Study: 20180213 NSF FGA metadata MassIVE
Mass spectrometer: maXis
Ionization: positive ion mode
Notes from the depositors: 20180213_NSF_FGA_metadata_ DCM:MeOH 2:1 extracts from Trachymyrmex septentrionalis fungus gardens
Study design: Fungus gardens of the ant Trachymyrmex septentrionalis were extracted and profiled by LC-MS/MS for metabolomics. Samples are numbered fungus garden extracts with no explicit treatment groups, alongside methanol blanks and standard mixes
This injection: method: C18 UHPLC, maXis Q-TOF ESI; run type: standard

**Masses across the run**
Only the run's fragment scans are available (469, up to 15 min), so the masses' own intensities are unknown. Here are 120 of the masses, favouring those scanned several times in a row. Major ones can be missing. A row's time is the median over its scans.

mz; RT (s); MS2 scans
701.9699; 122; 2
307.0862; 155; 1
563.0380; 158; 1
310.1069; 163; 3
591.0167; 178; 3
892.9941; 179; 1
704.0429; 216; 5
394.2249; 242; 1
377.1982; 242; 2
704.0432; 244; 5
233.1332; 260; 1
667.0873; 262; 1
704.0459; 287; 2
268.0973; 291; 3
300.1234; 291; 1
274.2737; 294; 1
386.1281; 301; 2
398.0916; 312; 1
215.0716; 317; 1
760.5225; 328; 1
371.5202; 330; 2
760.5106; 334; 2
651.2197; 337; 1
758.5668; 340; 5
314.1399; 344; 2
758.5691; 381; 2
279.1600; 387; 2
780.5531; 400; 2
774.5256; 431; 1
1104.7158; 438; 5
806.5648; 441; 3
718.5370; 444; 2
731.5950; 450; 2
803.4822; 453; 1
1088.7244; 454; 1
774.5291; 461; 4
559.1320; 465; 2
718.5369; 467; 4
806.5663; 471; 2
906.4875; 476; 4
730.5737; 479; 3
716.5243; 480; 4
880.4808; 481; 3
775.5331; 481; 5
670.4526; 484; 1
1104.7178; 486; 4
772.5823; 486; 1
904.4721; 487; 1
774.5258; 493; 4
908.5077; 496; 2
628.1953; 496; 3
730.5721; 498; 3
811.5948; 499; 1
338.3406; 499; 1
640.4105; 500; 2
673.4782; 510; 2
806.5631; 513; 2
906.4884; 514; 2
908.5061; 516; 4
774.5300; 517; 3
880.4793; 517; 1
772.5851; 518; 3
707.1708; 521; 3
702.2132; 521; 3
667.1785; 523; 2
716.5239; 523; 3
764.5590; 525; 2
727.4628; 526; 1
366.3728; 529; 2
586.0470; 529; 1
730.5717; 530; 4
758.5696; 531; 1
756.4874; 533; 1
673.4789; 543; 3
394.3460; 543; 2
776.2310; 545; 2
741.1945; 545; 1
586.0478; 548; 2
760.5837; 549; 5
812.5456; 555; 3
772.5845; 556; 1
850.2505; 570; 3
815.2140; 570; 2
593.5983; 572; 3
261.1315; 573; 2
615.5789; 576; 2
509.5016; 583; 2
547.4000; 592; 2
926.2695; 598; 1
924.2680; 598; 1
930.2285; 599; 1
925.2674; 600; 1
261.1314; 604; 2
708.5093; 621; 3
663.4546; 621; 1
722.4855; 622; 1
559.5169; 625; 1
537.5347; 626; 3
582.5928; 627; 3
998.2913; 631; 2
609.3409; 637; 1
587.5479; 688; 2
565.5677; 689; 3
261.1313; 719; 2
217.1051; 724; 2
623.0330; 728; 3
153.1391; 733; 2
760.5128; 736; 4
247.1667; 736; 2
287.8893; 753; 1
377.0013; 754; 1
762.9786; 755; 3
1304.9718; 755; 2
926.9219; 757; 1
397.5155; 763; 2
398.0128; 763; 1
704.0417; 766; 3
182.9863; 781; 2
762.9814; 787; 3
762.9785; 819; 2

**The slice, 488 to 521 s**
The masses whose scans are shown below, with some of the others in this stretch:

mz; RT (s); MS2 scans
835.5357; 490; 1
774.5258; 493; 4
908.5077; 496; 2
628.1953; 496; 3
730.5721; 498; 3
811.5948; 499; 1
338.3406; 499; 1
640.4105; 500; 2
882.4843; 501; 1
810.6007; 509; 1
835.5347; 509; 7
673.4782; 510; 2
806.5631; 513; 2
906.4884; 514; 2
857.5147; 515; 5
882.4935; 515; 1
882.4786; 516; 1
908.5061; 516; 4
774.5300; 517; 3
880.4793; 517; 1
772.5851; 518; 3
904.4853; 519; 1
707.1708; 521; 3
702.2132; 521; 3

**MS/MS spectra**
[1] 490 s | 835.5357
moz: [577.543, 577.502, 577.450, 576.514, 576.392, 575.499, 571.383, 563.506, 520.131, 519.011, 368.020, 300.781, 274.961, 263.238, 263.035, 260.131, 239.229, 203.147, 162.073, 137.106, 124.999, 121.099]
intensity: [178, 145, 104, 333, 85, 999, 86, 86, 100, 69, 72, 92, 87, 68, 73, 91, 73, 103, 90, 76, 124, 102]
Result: Ion formula probably C43H80O13P+. Estimated probability 0.68.
Peak assignments:
124.999 C2H6O4P+
263.238 C18H31O+
563.506 C36H67O4+
571.383 C31H55O9+
575.499 C37H67O4+
577.502 C33H69O7+

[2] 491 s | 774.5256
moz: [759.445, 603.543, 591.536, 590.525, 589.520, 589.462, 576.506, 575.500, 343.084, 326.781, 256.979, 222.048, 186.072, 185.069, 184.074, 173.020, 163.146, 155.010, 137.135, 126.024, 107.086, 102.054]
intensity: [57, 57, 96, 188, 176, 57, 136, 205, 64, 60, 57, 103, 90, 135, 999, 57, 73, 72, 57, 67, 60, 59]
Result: Probably PS 35:2, C41H76NO10P, as [M+H]+. Estimated probability 0.74.
Peak assignments:
102.054 C4H8NO2+
107.086 C8H11+
155.010 C3H8O5P+
163.146 C12H19+
173.020 C3H10O6P+
575.500 C37H67O4+
576.506 C33H71NO4P+
589.520 C38H69O4+
590.525 C34H73NO4P+
591.536 C38H71O4+

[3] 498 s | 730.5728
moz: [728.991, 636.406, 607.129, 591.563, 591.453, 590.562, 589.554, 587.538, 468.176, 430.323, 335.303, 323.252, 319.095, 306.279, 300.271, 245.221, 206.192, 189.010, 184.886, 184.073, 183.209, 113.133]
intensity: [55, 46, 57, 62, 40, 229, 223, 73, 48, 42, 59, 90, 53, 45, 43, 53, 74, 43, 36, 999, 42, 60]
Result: The ion is C41H81NO7P+. Estimated probability 0.99. Class: Glycerophospholipids.
Peak assignments:
113.133 C8H17+
183.209 C13H27+
184.073 C5H15NO4P+
306.279 C20H36NO+
587.538 C39H71O3+
589.554 C39H73O3+
590.562 C35H77NO3P+

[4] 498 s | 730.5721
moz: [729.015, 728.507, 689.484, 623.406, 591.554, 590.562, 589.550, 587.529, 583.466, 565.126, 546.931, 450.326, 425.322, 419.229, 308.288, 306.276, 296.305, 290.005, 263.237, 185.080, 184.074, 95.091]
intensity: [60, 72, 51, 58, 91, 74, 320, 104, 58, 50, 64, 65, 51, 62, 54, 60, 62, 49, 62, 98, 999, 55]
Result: Ion formula probably C41H81NO7P+. Estimated probability 0.80.
Peak assignments:
263.237 C18H31O+
306.276 C20H36NO+
589.550 C39H73O3+
590.562 C35H77NO3P+

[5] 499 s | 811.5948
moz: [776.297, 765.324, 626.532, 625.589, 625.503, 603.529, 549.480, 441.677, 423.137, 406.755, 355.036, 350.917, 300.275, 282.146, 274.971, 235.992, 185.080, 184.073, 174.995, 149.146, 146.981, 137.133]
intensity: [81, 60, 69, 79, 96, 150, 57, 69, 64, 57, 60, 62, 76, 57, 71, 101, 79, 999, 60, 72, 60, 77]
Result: Ion formula probably C45H84N2O8P+. Estimated probability 0.70.
Peak assignments:
137.133 C10H17+
184.073 C5H15NO4P+
185.080 C9H13O4+

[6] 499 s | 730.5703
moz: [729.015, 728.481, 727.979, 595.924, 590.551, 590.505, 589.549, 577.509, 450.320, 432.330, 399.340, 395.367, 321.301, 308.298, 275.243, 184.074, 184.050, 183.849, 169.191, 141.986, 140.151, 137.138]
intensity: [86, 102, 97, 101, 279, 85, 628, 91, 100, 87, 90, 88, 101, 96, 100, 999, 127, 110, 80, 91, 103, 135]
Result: The ion is C41H81NO7P+. Estimated probability 0.92.
Peak assignments:
395.367 C29H47+

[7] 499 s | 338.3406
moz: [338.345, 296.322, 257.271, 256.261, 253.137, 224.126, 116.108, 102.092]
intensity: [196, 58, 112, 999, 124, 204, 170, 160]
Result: C22H44NO+; most likely C22H43NO as [M+H]+. No structure assigned. Estimated probability 0.94.
Chance of each structure for C22H43NO [M+H]+:
N-cyclohexylhexadecanamide, CCCCCCCCCCCCCCCC(=O)NC1CCCCC1 (0.51)
something else (0.49)
Peak assignments:
102.092 C5H12NO+
116.108 C6H14NO+
256.261 C16H34NO+ loss of C6H10

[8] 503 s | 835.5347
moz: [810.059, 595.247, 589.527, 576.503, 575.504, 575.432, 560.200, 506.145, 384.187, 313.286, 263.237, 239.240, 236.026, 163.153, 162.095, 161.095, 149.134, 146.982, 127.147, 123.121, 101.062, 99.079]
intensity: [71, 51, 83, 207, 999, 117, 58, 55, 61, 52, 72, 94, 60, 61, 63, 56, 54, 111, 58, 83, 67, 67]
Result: C43H80O13P+; most likely C43H79O13P as [M+H]+. No structure assigned. Estimated probability 0.74. Class: Glycerophospholipids.
Peak assignments:
99.079 C6H11O+
127.147 C9H19+
161.095 C11H13O+
263.237 C18H31O+
313.286 C23H37+
575.432 C35H59O6+
575.504 C37H67O4+
589.527 C35H74O4P+
595.247 C26H44O13P+

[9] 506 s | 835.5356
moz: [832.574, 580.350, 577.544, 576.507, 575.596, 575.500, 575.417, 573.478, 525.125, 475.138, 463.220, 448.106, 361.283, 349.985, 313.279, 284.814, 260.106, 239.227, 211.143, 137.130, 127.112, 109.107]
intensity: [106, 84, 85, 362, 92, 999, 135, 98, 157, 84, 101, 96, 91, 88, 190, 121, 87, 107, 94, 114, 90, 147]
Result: C43H80O13P+; most likely C43H79O13P as [M+H]+. No structure assigned. Estimated probability 0.74.
Peak assignments:
127.112 C8H15O+
361.283 C20H42O3P+
575.417 C31H59O9+
575.500 C37H67O4+

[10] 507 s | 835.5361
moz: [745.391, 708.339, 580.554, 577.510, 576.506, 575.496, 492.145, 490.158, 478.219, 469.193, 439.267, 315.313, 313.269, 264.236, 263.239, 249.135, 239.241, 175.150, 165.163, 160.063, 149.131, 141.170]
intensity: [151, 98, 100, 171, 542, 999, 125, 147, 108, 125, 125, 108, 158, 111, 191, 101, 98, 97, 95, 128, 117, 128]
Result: Ion formula probably C43H80O13P+. Estimated probability 0.57.
Peak assignments:
165.163 C12H21+
249.135 C11H21O6+
439.267 C24H39O7+

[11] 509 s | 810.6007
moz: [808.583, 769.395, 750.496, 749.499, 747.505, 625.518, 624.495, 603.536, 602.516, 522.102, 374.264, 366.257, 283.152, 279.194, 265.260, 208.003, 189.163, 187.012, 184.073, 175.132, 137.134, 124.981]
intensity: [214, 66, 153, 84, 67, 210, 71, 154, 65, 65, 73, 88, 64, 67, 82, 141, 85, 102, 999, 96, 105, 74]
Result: Probably PC 38:4, C46H84NO8P, as [M+H]+. Estimated probability 0.74.
Peak assignments:
175.132 C9H19O3+
184.073 C5H15NO4P+
189.163 C14H21+
279.194 C17H27O3+
283.152 C15H23O5+
602.516 C38H68NO4+
603.536 C39H71O4+
624.495 C33H71NO7P+

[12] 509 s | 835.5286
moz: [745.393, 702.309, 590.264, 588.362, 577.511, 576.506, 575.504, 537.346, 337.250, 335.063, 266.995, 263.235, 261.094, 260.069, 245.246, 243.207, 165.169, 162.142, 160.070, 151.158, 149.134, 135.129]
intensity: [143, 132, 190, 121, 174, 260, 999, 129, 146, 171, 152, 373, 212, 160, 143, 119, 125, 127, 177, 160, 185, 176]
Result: C43H80O13P+; most likely C43H79O13P as [M+H]+. No structure assigned.

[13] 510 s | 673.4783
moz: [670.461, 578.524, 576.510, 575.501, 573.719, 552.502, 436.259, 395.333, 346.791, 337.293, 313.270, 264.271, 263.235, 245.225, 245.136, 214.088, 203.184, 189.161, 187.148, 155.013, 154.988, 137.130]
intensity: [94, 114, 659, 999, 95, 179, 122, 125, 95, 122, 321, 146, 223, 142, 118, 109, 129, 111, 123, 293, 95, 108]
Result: C37H70O8P+; most likely C37H69O8P as [M+H]+. No structure assigned. Estimated probability 0.93.
Peak assignments:
154.988 C6H4O3P+
187.148 C14H19+
245.136 C12H21O5+
245.225 C18H29+
263.235 C18H31O+
575.501 C37H67O4+ loss of H3PO4

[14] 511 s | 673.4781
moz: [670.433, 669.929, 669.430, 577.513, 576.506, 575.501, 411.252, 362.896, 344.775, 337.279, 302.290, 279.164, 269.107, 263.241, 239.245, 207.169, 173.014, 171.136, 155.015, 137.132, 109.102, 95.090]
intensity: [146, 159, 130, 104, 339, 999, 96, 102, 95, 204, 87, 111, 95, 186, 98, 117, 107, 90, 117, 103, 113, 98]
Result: C37H70O8P+; most likely C37H69O8P as [M+H]+. No structure assigned. Estimated probability 0.91. Class: Glycerophospholipids.
Peak assignments:
109.102 C8H13+
137.132 C10H17+
171.136 C10H19O2+
411.252 C19H40O7P+
575.501 C37H67O4+ loss of H3PO4
577.513 C37H69O4+ loss of HO4P

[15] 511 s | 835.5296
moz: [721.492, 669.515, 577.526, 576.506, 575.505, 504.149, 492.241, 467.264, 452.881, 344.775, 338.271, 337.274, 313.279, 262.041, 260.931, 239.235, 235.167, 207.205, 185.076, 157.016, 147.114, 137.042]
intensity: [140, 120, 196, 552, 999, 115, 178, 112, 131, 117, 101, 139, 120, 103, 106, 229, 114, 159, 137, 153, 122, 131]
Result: C43H80O13P+; most likely C43H79O13P as [M+H]+. No structure assigned. Estimated probability 0.74. Class: Glycerophospholipids.
Peak assignments:
235.167 C15H23O2+
239.235 C16H31O+
337.274 C21H37O3+
467.264 C25H39O8+
575.505 C37H67O4+
577.526 C34H74O4P+
721.492 C41H69O10+

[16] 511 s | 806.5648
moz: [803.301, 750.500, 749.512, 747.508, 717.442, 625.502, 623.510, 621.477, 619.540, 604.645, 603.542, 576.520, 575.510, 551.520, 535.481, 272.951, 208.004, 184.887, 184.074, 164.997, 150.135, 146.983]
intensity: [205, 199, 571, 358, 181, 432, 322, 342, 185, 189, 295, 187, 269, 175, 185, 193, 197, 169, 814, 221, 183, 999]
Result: Ion formula probably C46H81NO8P+. Estimated probability 0.57.
Peak assignments:
146.983 C4H4O4P+
535.481 C31H68O4P+
551.520 C39H67O+
749.512 C43H74O8P+ loss of C3H7N
750.500 C42H73NO8P+ loss of C4H8

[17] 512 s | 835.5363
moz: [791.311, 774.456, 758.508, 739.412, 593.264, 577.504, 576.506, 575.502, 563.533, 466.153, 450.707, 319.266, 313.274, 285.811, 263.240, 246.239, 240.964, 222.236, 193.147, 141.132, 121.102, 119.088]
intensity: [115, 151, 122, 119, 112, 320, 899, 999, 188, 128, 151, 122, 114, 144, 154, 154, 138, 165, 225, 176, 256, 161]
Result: C43H80O13P+; most likely C43H79O13P as [M+H]+. No structure assigned. Estimated probability 0.74.
Peak assignments:
121.102 C9H13+
313.274 C19H37O3+
575.502 C37H67O4+

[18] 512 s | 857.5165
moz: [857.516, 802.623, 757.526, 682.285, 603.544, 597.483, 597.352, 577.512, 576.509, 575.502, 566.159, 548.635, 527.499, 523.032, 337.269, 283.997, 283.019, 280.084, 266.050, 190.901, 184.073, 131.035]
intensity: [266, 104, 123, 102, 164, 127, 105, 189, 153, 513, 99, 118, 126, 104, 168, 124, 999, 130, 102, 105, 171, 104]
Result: Ion formula probably C43H79NaO13P+. Estimated probability 0.57.
Peak assignments:
337.269 C19H38NaO3+
527.499 C33H67O4+
857.516 C43H79NaO13P+ precursor

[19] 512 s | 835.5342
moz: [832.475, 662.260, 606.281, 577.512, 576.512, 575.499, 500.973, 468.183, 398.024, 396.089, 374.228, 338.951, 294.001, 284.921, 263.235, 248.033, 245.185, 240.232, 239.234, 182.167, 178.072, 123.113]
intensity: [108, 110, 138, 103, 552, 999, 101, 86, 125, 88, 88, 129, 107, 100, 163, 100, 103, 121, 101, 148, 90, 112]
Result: C43H80O13P+; most likely C43H79O13P as [M+H]+. No structure assigned. Estimated probability 0.74.
Peak assignments:
263.235 C18H31O+

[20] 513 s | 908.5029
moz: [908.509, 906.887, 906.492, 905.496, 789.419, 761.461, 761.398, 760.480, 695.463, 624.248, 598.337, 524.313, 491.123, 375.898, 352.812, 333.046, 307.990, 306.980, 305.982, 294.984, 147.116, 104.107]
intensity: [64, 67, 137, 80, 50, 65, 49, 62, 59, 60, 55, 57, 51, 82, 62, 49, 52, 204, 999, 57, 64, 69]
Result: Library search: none. No confident formula. Fragments with one fitting formula: 147.116 C11H15+, 104.107 C5H14NO+.

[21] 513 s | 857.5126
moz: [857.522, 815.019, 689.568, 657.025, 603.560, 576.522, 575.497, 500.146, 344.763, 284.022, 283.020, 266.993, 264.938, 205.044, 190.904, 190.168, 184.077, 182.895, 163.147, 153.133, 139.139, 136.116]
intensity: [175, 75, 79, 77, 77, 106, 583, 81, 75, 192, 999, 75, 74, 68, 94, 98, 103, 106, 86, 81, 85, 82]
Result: Probably PI 34:2, C43H79O13P, as [M+Na]+. Estimated probability 0.74.
Peak assignments:
163.147 C12H19+
689.568 C41H78NaO6+
857.522 C43H79NaO13P+ precursor

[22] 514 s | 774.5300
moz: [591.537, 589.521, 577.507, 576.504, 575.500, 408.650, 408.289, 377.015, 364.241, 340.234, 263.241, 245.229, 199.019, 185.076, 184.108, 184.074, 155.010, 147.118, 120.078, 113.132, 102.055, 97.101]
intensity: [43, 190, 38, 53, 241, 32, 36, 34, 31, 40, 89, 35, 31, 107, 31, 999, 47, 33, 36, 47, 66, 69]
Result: C41H77NO10P+; most likely C41H76NO10P as [M+H]+. No structure assigned. Estimated probability 0.80. Class: Glycerophospholipids.
Peak assignments:
97.101 C7H13+
102.055 C4H8NO2+
113.132 C8H17+
155.010 C3H8O5P+
340.234 C15H34NO7+
575.500 C37H67O4+
589.521 C38H69O4+
591.537 C38H71O4+

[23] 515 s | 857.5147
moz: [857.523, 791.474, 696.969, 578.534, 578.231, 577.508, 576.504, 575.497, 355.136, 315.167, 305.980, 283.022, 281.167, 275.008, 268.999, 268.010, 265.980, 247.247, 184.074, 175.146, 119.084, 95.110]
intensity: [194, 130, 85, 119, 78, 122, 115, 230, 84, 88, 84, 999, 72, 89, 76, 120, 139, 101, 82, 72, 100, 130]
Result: Probably PI 34:2, C43H79O13P, as [M+Na]+. Estimated probability 0.74.
Peak assignments:
791.474 C40H72O13P+ loss of C3H7Na
857.523 C43H79NaO13P+ precursor

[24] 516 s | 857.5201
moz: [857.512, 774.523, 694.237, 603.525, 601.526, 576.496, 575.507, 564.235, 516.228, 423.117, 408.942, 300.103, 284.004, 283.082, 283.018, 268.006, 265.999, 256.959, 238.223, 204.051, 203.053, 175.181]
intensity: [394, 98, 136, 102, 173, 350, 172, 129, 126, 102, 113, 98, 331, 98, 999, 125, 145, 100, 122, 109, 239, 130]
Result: A weak lead: PI 34:2, C43H79O13P, [M+Na]+. A better scan would help confirm this. Estimated probability 0.69.
Peak assignments:
283.082 C13H15O7+
575.507 C37H67O4+
857.512 C43H79NaO13P+ precursor

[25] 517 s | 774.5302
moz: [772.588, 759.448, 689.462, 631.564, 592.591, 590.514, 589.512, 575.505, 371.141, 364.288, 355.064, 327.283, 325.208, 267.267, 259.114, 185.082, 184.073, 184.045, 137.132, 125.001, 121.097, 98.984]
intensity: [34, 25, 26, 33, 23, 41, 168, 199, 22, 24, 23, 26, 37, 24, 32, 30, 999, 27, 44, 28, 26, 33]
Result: Probably PS 35:2, C41H76NO10P, as [M+H]+. Estimated probability 0.78.
Peak assignments:
137.132 C10H17+
184.073 C5H15NO4P+
575.505 C37H67O4+

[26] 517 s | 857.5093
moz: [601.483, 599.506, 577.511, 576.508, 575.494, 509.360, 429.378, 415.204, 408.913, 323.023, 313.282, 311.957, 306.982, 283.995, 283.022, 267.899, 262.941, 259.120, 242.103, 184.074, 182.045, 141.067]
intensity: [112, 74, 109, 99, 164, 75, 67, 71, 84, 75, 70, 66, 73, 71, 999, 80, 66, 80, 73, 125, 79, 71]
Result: A weak lead: PI 34:2, C43H79O13P, [M+Na]+. Estimated probability 0.57.
Peak assignments:
599.506 C39H67O4+

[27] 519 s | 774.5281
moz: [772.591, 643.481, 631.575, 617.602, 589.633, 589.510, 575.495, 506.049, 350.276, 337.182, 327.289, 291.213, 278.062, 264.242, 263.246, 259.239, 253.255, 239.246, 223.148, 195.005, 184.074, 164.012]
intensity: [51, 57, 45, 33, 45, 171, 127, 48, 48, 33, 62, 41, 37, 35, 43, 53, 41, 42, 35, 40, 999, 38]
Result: Probably PS 35:2, C41H76NO10P, as [M+H]+. Estimated probability 0.74.
Peak assignments:
259.239 C19H31+
327.289 C20H39O3+

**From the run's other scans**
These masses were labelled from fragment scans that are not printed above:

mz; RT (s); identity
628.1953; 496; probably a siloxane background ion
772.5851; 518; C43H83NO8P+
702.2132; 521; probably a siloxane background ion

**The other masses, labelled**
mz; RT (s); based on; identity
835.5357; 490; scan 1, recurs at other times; tentatively C43H80O13P+ (perhaps background, or a peak's tail)
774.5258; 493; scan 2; likely PS 35:2, C41H76NO10P [M+H]+
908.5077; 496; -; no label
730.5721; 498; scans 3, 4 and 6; C41H81NO7P+
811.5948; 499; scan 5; tentatively C45H84N2O8P+
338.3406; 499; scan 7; probably C22H43NO [M+H]+
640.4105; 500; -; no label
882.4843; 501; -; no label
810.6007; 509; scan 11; likely PC 38:4, C46H84NO8P [M+H]+
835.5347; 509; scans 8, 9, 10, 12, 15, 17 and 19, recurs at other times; probably C43H79O13P [M+H]+ (perhaps background, or a peak's tail)
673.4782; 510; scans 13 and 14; probably C37H69O8P [M+H]+
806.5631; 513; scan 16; tentatively C46H81NO8P+
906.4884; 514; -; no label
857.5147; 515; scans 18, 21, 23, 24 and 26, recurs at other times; likely PI 34:2, C43H79O13P [M+Na]+ (perhaps background, or a peak's tail)
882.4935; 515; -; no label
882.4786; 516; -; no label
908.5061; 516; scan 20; no label
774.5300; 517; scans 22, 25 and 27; likely PS 35:2, C41H76NO10P [M+H]+
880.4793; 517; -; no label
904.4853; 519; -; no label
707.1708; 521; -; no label